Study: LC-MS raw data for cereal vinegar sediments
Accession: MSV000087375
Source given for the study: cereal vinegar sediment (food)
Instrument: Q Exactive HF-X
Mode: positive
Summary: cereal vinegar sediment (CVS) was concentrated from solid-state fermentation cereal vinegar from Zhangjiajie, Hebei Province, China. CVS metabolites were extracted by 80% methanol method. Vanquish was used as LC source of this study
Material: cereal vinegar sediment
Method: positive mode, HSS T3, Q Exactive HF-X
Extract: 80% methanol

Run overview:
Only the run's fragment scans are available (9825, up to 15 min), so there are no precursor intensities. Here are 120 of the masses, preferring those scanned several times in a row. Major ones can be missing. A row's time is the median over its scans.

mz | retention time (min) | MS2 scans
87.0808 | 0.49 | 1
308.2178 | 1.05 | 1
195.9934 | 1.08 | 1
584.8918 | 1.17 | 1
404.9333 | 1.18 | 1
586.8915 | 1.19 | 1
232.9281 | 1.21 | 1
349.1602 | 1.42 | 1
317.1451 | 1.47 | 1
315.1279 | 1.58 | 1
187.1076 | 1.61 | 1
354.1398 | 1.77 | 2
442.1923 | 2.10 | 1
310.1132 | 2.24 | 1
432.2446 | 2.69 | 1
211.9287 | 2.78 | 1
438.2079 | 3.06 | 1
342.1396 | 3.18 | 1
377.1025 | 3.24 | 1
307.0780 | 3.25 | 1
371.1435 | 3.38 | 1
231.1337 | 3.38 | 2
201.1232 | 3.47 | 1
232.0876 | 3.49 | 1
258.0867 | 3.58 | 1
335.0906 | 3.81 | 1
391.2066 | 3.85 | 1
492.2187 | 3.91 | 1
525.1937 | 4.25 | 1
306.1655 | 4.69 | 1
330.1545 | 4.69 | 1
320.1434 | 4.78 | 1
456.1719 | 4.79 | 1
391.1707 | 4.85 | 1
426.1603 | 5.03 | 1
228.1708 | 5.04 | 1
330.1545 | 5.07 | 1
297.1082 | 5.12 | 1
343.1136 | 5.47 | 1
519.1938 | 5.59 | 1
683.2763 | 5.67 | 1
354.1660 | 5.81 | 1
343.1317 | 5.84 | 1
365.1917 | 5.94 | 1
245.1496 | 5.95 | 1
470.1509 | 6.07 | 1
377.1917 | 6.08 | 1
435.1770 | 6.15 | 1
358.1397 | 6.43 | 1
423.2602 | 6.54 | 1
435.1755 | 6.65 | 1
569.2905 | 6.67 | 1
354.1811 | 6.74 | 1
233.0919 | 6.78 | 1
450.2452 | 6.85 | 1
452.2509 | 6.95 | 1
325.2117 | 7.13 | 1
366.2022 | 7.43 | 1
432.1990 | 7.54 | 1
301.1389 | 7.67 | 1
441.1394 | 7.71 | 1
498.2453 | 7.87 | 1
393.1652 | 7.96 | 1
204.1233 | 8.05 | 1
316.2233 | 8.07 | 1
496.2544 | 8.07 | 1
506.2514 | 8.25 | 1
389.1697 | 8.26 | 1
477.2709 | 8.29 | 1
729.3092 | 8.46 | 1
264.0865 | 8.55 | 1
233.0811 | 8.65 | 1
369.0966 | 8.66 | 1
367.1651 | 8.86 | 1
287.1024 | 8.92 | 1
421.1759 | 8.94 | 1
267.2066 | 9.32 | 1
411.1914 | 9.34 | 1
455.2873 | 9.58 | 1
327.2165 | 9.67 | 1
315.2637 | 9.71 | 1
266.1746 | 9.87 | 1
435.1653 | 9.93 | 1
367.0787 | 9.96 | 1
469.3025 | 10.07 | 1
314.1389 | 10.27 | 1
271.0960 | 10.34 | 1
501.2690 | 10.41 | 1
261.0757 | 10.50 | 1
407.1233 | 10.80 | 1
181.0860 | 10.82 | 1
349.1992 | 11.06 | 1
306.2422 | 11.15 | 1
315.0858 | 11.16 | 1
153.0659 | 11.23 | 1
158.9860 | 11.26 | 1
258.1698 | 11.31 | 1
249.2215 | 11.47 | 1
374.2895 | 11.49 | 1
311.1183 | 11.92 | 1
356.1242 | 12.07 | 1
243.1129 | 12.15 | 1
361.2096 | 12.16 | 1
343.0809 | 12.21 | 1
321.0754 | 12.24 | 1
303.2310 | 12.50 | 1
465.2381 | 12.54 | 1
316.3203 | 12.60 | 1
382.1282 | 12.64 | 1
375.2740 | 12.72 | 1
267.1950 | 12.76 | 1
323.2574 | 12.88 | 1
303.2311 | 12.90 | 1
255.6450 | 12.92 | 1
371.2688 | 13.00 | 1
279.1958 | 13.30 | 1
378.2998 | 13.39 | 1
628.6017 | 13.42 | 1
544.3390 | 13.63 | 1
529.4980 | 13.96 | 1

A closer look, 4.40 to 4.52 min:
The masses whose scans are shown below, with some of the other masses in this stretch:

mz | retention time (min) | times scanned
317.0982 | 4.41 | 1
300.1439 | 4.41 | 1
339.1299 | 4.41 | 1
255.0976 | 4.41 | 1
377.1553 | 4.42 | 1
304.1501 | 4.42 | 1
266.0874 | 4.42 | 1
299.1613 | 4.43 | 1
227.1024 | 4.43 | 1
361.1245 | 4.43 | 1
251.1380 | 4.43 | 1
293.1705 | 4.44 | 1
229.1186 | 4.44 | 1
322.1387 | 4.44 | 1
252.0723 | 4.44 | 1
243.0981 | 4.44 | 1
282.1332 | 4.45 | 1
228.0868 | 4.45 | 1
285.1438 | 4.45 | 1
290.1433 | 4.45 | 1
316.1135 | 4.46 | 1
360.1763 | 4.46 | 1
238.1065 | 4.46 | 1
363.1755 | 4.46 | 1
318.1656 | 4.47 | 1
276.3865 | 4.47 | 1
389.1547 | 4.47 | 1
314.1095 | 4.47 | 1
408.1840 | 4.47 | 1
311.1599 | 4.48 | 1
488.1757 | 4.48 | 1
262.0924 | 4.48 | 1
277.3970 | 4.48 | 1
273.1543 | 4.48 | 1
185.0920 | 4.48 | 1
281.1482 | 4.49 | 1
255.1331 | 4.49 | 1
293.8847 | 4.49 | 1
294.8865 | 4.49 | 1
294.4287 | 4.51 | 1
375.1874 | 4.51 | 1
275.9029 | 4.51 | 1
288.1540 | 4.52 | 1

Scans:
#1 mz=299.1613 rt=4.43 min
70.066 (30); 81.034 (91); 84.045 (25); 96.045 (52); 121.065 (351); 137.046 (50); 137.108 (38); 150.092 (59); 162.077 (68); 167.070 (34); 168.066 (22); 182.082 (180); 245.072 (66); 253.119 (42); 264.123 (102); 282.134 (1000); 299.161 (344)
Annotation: Ion formula C14H23N2O5+; adduct and structure open. (p = 0.99).
Annotated peaks: 299.161 C14H23N2O5+ precursor; 282.134 C14H20NO5+; 264.123 C14H18NO4+; 253.119 C12H17N2O4+; 182.082 C9H12NO3+; 162.077 C6H12NO4+; 150.092 C9H12NO+; 121.065 C8H9O+; 96.045 C5H6NO+; 81.034 C5H5O+

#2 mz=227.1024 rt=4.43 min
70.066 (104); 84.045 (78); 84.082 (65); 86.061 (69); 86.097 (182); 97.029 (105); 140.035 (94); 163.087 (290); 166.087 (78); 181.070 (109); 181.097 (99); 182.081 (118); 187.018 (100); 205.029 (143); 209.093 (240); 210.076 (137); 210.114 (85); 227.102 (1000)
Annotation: Losses from the precursor: NH3 to 210.076, H2O to 209.093, CH3NO to 182.081, CH2O2 + H2O to 163.087. Tentative formulas, best first: C10H15N2O4+, score 0.94. The first would be C10H14N2O4 as [M+H]+. Assuming C10H15N2O4+: peaks explained: 210.076 C10H12NO4+, 209.093 C10H13N2O3+, 181.097 C9H13N2O2+, 166.087 C9H12NO2+, 163.087 C9H11N2O+, 140.035 C6H6NO3+, 97.029 C5H5O2+, 86.097 C5H12N+, 86.061 C4H8NO+, 84.082 C5H10N+, 84.045 C4H6NO+, 70.066 C4H8N+.

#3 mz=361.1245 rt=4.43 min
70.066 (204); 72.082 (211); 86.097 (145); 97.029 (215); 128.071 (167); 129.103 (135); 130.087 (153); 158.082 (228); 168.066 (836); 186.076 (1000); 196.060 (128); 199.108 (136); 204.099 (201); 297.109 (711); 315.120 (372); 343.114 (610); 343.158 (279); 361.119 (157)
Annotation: Ion formula C14H21N2O9+; adduct and structure open. (p = 0.97).
Annotated peaks: 343.114 C14H19N2O8+; 315.120 C13H19N2O7+; 297.109 C13H17N2O6+; 199.108 C9H15N2O3+; 186.076 C8H12NO4+; 168.066 C8H10NO3+; 158.082 C7H12NO3+; 130.087 C6H12NO2+; 129.103 C6H13N2O+; 128.071 C6H10NO2+; 97.029 C5H5O2+; 86.097 C5H12N+; 72.082 C4H10N+; 70.066 C4H8N+

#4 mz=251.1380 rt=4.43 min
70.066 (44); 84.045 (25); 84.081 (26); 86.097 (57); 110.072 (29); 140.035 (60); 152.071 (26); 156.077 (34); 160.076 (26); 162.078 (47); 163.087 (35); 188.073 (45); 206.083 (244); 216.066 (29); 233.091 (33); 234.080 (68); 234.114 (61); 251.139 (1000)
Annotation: Best ion formula, uncertain: C13H19N2O3+. (p = 0.75).
Annotated peaks: 251.139 C13H19N2O3+ precursor; 234.114 C13H16NO3+; 206.083 C11H12NO3+; 163.087 C9H11N2O+; 160.076 C10H10NO+; 152.071 C8H10NO2+; 140.035 C6H6NO3+; 86.097 C5H12N+; 84.081 C5H10N+; 84.045 C4H6NO+; 70.066 C4H8N+

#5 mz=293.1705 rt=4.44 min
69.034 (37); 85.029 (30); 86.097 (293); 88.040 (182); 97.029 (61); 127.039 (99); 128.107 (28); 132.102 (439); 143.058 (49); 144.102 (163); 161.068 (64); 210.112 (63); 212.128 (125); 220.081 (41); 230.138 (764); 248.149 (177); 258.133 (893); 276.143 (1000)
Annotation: Low-mass fragments fit 88.040 C3H6NO2+, 86.097 C5H12N+. Commonly read as 86.097 (leucine or isoleucine immonium), though other structures fit.

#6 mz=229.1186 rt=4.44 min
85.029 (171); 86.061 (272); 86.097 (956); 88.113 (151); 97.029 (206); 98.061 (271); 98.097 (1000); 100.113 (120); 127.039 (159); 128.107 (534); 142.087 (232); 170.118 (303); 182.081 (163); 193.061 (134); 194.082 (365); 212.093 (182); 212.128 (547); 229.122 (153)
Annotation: Best ion formula, uncertain: C10H17N2O4+. (p = 0.82).
Annotated peaks: 229.122 C10H17N2O4+ precursor; 212.093 C10H14NO4+; 194.082 C10H12NO3+; 182.081 C9H12NO3+; 170.118 C9H16NO2+; 142.087 C7H12NO2+; 128.107 C7H14NO+; 127.039 C6H7O3+; 100.113 C6H14N+; 98.097 C6H12N+; 98.061 C5H8NO+; 97.029 C5H5O2+; 88.113 C5H14N+; 86.097 C5H12N+; 86.061 C4H8NO+; 85.029 C4H5O2+

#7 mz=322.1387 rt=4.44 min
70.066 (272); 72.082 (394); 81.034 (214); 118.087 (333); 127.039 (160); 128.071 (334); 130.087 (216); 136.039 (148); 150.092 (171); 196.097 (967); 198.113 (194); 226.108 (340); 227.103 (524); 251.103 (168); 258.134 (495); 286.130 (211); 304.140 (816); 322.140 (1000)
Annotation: Low-mass fragments fit 130.087 C6H12NO2+, 128.071 C6H10NO2+, 127.039 C6H7O3+, 118.087 C5H12NO2+, 81.034 C5H5O+, 72.082 C4H10N+, 70.066 C4H8N+. Commonly read as 70.066 (proline immonium), though other structures fit.

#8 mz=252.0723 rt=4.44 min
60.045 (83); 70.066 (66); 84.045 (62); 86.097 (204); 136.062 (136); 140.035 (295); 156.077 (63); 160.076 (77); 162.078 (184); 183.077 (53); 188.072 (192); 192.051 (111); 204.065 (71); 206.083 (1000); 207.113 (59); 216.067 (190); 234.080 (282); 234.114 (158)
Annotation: Losses from the precursor: C2H4O2 to 192.051. Low-mass fragments fit 162.078 C7H8N5+, 136.062 C5H6N5+, 84.045 C4H6NO+.

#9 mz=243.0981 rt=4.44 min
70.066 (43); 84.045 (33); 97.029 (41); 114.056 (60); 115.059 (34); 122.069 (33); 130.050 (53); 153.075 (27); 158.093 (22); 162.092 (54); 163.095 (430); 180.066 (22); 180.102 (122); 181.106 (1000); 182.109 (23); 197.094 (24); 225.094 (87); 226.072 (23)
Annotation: Low-mass fragments fit 130.050 C5H8NO3+, 114.056 C5H8NO2+.

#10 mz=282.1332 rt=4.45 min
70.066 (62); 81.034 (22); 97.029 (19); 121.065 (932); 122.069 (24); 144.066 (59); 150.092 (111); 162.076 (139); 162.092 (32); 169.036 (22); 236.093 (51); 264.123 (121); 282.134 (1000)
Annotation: Ion formula C14H20NO5+; adduct and structure open. (p = 1.00).
Annotated peaks: 282.134 C14H20NO5+ precursor; 264.123 C14H18NO4+; 236.093 C12H14NO4+; 162.076 C6H12NO4+; 150.092 C9H12NO+; 144.066 C6H10NO3+; 121.065 C8H9O+; 70.066 C4H8N+

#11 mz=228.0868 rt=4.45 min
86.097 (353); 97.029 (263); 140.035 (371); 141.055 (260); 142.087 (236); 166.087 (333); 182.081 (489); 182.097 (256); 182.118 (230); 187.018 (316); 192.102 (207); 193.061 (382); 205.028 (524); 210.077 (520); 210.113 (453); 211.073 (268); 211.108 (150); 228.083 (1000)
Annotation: Losses from the precursor: H2O to 210.077, CH2O2 to 182.081, C3H2O3 to 142.087. Low-mass fragments fit 142.087 C7H12NO2+, 141.055 C7H9O3+, 140.035 C6H6NO3+, 97.029 C5H5O2+, 86.097 C5H12N+. Commonly read as 86.097 (leucine or isoleucine immonium), though other structures fit.

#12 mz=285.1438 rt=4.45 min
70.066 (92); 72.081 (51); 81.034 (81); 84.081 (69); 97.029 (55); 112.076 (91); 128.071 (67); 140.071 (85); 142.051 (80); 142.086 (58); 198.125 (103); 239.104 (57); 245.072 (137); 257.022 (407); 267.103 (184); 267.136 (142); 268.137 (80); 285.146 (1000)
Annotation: Losses from the precursor: C2H6O to 239.104. Low-mass fragments fit 142.051 C6H8NO3+, 112.076 C6H10NO+, 97.029 C5H5O2+, 84.081 C5H10N+, 81.034 C5H5O+, 72.081 C4H10N+, 70.066 C4H8N+. Commonly read as 84.081 (lysine or pipecolate immonium), 70.066 (proline immonium), though other structures fit.

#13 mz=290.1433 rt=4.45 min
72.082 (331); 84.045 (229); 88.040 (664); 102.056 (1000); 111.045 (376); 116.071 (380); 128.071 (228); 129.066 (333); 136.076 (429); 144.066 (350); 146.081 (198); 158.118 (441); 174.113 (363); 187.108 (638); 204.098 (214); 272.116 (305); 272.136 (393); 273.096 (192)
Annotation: Low-mass fragments fit 174.113 C8H16NO3+, 158.118 C8H16NO2+, 146.081 C6H12NO3+, 144.066 C6H10NO3+, 128.071 C6H10NO2+, 116.071 C5H10NO2+, 111.045 C6H7O2+, 102.056 C4H8NO2+, 88.040 C3H6NO2+, 84.045 C4H6NO+, 72.082 C4H10N+. Commonly read as 84.045 (glutamate or glutamine fragment), though other structures fit.

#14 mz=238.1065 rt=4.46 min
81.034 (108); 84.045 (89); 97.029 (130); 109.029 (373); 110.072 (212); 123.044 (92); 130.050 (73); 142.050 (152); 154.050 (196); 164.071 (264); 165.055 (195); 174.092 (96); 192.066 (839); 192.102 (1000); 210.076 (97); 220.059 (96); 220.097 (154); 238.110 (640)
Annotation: C12H16NO4+; most likely C12H15NO4 as [M+H]+. No structure assigned. (p = 0.75).
Annotated peaks: 238.110 C12H16NO4+ precursor; 220.097 C12H14NO3+; 210.076 C10H12NO4+; 192.102 C11H14NO2+; 192.066 C10H10NO3+; 174.092 C11H12NO+; 165.055 C9H9O3+; 164.071 C9H10NO2+; 154.050 C7H8NO3+; 142.050 C6H8NO3+; 130.050 C5H8NO3+; 123.044 C7H7O2+; 109.029 C6H5O2+; 97.029 C5H5O2+; 84.045 C4H6NO+; 81.034 C5H5O+

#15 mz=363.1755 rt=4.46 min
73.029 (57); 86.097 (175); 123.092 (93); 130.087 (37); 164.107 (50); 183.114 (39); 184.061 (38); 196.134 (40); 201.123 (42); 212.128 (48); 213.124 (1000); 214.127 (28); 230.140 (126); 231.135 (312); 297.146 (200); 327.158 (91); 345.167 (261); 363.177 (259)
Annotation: C15H27N2O8+; most likely C15H26N2O8 as [M+H]+. No structure assigned. (p = 0.75).
Annotated peaks: 363.177 C15H27N2O8+ precursor; 345.167 C15H25N2O7+; 327.158 C15H23N2O6+; 297.146 C14H21N2O5+; 231.135 C10H19N2O4+; 230.140 C11H20NO4+; 213.124 C10H17N2O3+; 212.128 C11H18NO3+; 201.123 C9H17N2O3+; 164.107 C10H14NO+; 123.092 C7H11N2+; 86.097 C5H12N+; 73.029 C3H5O2+

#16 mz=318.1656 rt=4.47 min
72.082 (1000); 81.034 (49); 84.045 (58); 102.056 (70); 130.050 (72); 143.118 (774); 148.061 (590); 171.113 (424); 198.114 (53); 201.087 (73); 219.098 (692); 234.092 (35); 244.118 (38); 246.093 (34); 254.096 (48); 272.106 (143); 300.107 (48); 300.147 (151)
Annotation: C13H24N3O6+; most likely C13H23N3O6 as [M+H]+. No structure assigned. (p = 0.94).
Structure candidates for C13H23N3O6 [M+H]+, most likely first: Ala-Val-Glu, CC(N)C(=O)NC(C(=O)NC(CCC(=O)O)C(=O)O)C(C)C, p=47%; other, p=53%
Annotated peaks: 219.098 C8H15N2O5+; 201.087 C8H13N2O4+; 198.114 C10H16NO3+; 171.113 C8H15N2O2+; 148.061 C5H10NO4+; 143.118 C7H15N2O+; 130.050 C5H8NO3+; 102.056 C4H8NO2+; 84.045 C4H6NO+; 81.034 C5H5O+; 72.082 C4H10N+

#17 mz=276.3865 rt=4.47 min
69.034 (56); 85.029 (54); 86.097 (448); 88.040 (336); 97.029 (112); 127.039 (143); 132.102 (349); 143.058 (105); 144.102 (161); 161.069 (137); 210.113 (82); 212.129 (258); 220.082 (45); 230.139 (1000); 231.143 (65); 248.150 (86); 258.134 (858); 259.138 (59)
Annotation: Low-mass fragments fit 69.034 C4H5O+.

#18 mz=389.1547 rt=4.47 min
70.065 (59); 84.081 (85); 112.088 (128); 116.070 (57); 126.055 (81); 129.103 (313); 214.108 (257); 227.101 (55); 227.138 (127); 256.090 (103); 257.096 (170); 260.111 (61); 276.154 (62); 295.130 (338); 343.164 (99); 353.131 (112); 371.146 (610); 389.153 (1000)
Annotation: Losses from the precursor: H2O to 371.146. Low-mass fragments fit 129.103 C6H13N2O+, 84.081 C5H10N+, 70.065 C4H8N+. Tentative formulas, best first: C15H22N6NaO5+, score 0.11.

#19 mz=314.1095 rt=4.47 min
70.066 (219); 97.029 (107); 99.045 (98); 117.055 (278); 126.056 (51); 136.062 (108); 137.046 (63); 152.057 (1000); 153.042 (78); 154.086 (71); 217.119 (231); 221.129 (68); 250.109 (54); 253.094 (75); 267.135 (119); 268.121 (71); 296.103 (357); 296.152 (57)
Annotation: Best ion formula, uncertain: C11H16N5O6+. (p = 0.52).
Annotated peaks: 253.094 C10H13N4O4+; 154.086 C8H12NO2+; 153.042 C5H5N4O2+; 152.057 C5H6N5O+; 137.046 C5H5N4O+; 136.062 C5H6N5+; 126.056 C6H8NO2+; 117.055 C5H9O3+; 99.045 C5H7O2+; 97.029 C5H5O2+; 70.066 C4H8N+

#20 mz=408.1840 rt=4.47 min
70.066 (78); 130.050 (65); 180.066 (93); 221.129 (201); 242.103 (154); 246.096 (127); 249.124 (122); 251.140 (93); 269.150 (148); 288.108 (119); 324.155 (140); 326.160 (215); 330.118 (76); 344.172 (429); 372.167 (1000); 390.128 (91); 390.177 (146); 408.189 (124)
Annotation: Losses from the precursor: H2O to 390.177. Low-mass fragments fit 70.066 C4H8N+.

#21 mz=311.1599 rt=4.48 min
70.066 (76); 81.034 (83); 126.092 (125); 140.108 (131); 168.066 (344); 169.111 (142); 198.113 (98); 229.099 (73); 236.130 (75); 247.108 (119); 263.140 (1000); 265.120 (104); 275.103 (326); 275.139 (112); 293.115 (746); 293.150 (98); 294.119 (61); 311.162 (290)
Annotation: Losses from the precursor: C2H6O to 265.120. Low-mass fragments fit 168.066 C8H10NO3+, 140.108 C8H14NO+, 126.092 C7H12NO+, 81.034 C5H5O+, 70.066 C4H8N+.

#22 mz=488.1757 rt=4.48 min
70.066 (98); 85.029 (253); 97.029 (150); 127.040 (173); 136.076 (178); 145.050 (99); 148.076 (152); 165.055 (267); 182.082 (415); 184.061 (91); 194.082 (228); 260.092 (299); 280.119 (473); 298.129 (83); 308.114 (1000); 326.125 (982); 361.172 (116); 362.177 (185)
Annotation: Ion formula C21H30NO12+; adduct and structure open. (p = 1.00).
Annotated peaks: 326.125 C15H20NO7+; 308.114 C15H18NO6+; 298.129 C14H20NO6+; 280.119 C14H18NO5+; 194.082 C10H12NO3+; 184.061 C8H10NO4+; 182.082 C9H12NO3+; 165.055 C9H9O3+; 148.076 C9H10NO+; 145.050 C6H9O4+; 136.076 C8H10NO+; 127.040 C6H7O3+; 97.029 C5H5O2+; 85.029 C4H5O2+; 70.066 C4H8N+

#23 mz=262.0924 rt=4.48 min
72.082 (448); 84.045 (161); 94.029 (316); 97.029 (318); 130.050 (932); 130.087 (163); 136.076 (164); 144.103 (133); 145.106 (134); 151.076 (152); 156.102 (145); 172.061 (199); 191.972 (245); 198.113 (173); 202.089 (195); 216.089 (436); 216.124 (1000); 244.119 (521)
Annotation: Best ion formula, uncertain: C10H16NO7+. (p = 0.67).
Annotated peaks: 172.061 C7H10NO4+; 156.102 C8H14NO2+; 151.076 C9H11O2+; 144.103 C7H14NO2+; 136.076 C8H10NO+; 130.087 C6H12NO2+; 130.050 C5H8NO3+; 97.029 C5H5O2+; 94.029 C5H4NO+; 84.045 C4H6NO+; 72.082 C4H10N+

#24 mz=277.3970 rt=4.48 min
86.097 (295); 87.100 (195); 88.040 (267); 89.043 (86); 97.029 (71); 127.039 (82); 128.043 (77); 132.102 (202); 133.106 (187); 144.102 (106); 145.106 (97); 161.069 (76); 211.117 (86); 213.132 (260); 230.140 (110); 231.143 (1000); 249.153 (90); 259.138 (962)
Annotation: Unknown.

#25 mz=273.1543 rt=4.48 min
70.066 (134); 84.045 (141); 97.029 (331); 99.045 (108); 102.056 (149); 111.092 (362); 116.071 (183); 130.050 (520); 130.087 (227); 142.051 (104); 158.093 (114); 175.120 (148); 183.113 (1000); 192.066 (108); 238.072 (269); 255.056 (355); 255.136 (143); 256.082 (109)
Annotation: Low-mass fragments fit 158.093 C6H12N3O2+, 130.087 C6H12NO2+, 130.050 C5H8NO3+, 116.071 C5H10NO2+, 102.056 C4H8NO2+, 99.045 C5H7O2+, 97.029 C5H5O2+, 70.066 C4H8N+.

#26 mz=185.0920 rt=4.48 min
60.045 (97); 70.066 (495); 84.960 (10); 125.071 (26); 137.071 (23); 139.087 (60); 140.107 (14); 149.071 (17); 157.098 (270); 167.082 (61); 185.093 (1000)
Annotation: Ion formula C8H13N2O3+; adduct and structure open. (p = 1.00).
Structure candidates for C8H12N2O3 [M+H]+, most likely first: O=C1NC(CO)C(=O)N2CCCC12, p=47%; other, p=53%
Annotated peaks: 185.093 C8H13N2O3+ precursor; 167.082 C8H11N2O2+; 157.098 C7H13N2O2+; 139.087 C7H11N2O+; 137.071 C7H9N2O+; 125.071 C6H9N2O+; 70.066 C4H8N+; 60.045 C2H6NO+

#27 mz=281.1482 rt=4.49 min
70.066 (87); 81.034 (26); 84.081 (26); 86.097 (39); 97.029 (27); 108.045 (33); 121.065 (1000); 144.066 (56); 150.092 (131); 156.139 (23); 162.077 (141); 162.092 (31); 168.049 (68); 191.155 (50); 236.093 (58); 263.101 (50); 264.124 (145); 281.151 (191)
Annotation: C14H21N2O4+; most likely C14H20N2O4 as [M+H]+. No structure assigned. (p = 0.72).
Annotated peaks: 281.151 C14H21N2O4+ precursor; 264.124 C14H18NO4+; 236.093 C12H14NO4+; 191.155 C12H19N2+; 162.077 C6H12NO4+; 150.092 C9H12NO+; 144.066 C6H10NO3+; 121.065 C8H9O+; 70.066 C4H8N+

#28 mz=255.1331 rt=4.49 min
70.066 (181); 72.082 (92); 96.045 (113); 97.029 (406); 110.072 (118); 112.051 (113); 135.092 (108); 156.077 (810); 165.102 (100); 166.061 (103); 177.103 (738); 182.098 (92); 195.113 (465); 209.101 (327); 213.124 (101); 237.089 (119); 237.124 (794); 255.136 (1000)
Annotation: Best ion formula, uncertain: C12H19N2O4+. This ion alone may not settle the call. (p = 0.83).
Annotated peaks: 255.136 C12H19N2O4+ precursor; 237.124 C12H17N2O3+; 213.124 C10H17N2O3+; 195.113 C10H15N2O2+; 177.103 C10H13N2O+; 165.102 C9H13N2O+; 135.092 C8H11N2+; 97.029 C5H5O2+; 96.045 C5H6NO+; 72.082 C4H10N+; 70.066 C4H8N+

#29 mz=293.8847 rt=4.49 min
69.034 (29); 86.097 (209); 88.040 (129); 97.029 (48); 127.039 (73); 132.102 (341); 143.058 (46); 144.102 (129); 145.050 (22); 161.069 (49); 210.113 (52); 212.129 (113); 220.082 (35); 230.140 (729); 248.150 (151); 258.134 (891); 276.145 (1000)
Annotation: Low-mass fragments fit 88.040 C3H6NO2+, 86.097 C5H12N+. Commonly read as 86.097 (leucine or isoleucine immonium), though other structures fit.

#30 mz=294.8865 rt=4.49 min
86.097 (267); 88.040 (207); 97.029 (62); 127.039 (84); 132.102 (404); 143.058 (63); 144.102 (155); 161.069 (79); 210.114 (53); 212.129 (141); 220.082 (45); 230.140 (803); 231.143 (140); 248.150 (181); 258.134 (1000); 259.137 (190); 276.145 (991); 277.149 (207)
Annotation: Low-mass fragments fit 88.040 C3H6NO2+, 86.097 C5H12N+. Commonly read as 86.097 (leucine or isoleucine immonium), though other structures fit.

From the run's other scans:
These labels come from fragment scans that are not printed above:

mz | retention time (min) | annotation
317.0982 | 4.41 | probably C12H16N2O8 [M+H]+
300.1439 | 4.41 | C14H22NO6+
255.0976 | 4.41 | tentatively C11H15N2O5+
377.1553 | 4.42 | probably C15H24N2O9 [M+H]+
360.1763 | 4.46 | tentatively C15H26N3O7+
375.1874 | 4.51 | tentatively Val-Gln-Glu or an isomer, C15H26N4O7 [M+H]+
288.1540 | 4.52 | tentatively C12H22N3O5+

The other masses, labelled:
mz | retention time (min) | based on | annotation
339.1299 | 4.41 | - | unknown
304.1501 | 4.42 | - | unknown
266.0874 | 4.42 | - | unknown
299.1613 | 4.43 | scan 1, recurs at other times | C14H23N2O5+ (perhaps background, or a peak's tail)
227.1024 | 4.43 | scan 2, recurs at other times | unknown (perhaps background, or a peak's tail)
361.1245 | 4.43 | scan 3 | C14H21N2O9+
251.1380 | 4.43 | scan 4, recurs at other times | tentatively C13H19N2O3+ (perhaps background, or a peak's tail)
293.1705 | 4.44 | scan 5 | unknown
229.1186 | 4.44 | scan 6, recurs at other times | tentatively C10H17N2O4+ (perhaps background, or a peak's tail)
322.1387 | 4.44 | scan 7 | unknown
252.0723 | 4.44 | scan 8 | unknown
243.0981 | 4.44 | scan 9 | unknown
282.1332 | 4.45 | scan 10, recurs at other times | C14H20NO5+ (perhaps background, or a peak's tail)
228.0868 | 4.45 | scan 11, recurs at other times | unknown (perhaps background, or a peak's tail)
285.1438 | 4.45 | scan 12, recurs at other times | unknown (perhaps background, or a peak's tail)
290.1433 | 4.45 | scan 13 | unknown
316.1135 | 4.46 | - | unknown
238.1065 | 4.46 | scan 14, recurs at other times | probably C12H15NO4 [M+H]+ (perhaps background, or a peak's tail)
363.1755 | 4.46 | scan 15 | probably C15H26N2O8 [M+H]+
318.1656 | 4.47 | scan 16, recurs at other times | probably C13H23N3O6 [M+H]+ (perhaps background, or a peak's tail)
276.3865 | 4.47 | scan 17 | unknown
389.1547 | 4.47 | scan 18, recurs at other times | unknown (perhaps background, or a peak's tail)
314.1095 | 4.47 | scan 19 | tentatively C11H16N5O6+
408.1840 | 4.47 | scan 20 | unknown
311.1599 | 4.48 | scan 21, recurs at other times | unknown (perhaps background, or a peak's tail)
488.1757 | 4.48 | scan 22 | C21H30NO12+
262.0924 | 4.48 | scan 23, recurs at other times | tentatively C10H16NO7+ (perhaps background, or a peak's tail)
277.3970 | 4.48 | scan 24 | unknown
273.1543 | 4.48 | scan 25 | unknown
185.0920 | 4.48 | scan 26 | C8H13N2O3+
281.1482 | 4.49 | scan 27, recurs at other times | probably C14H20N2O4 [M+H]+ (perhaps background, or a peak's tail)
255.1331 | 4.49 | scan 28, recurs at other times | tentatively C12H19N2O4+ (perhaps background, or a peak's tail)
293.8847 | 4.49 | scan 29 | unknown
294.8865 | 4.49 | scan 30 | unknown
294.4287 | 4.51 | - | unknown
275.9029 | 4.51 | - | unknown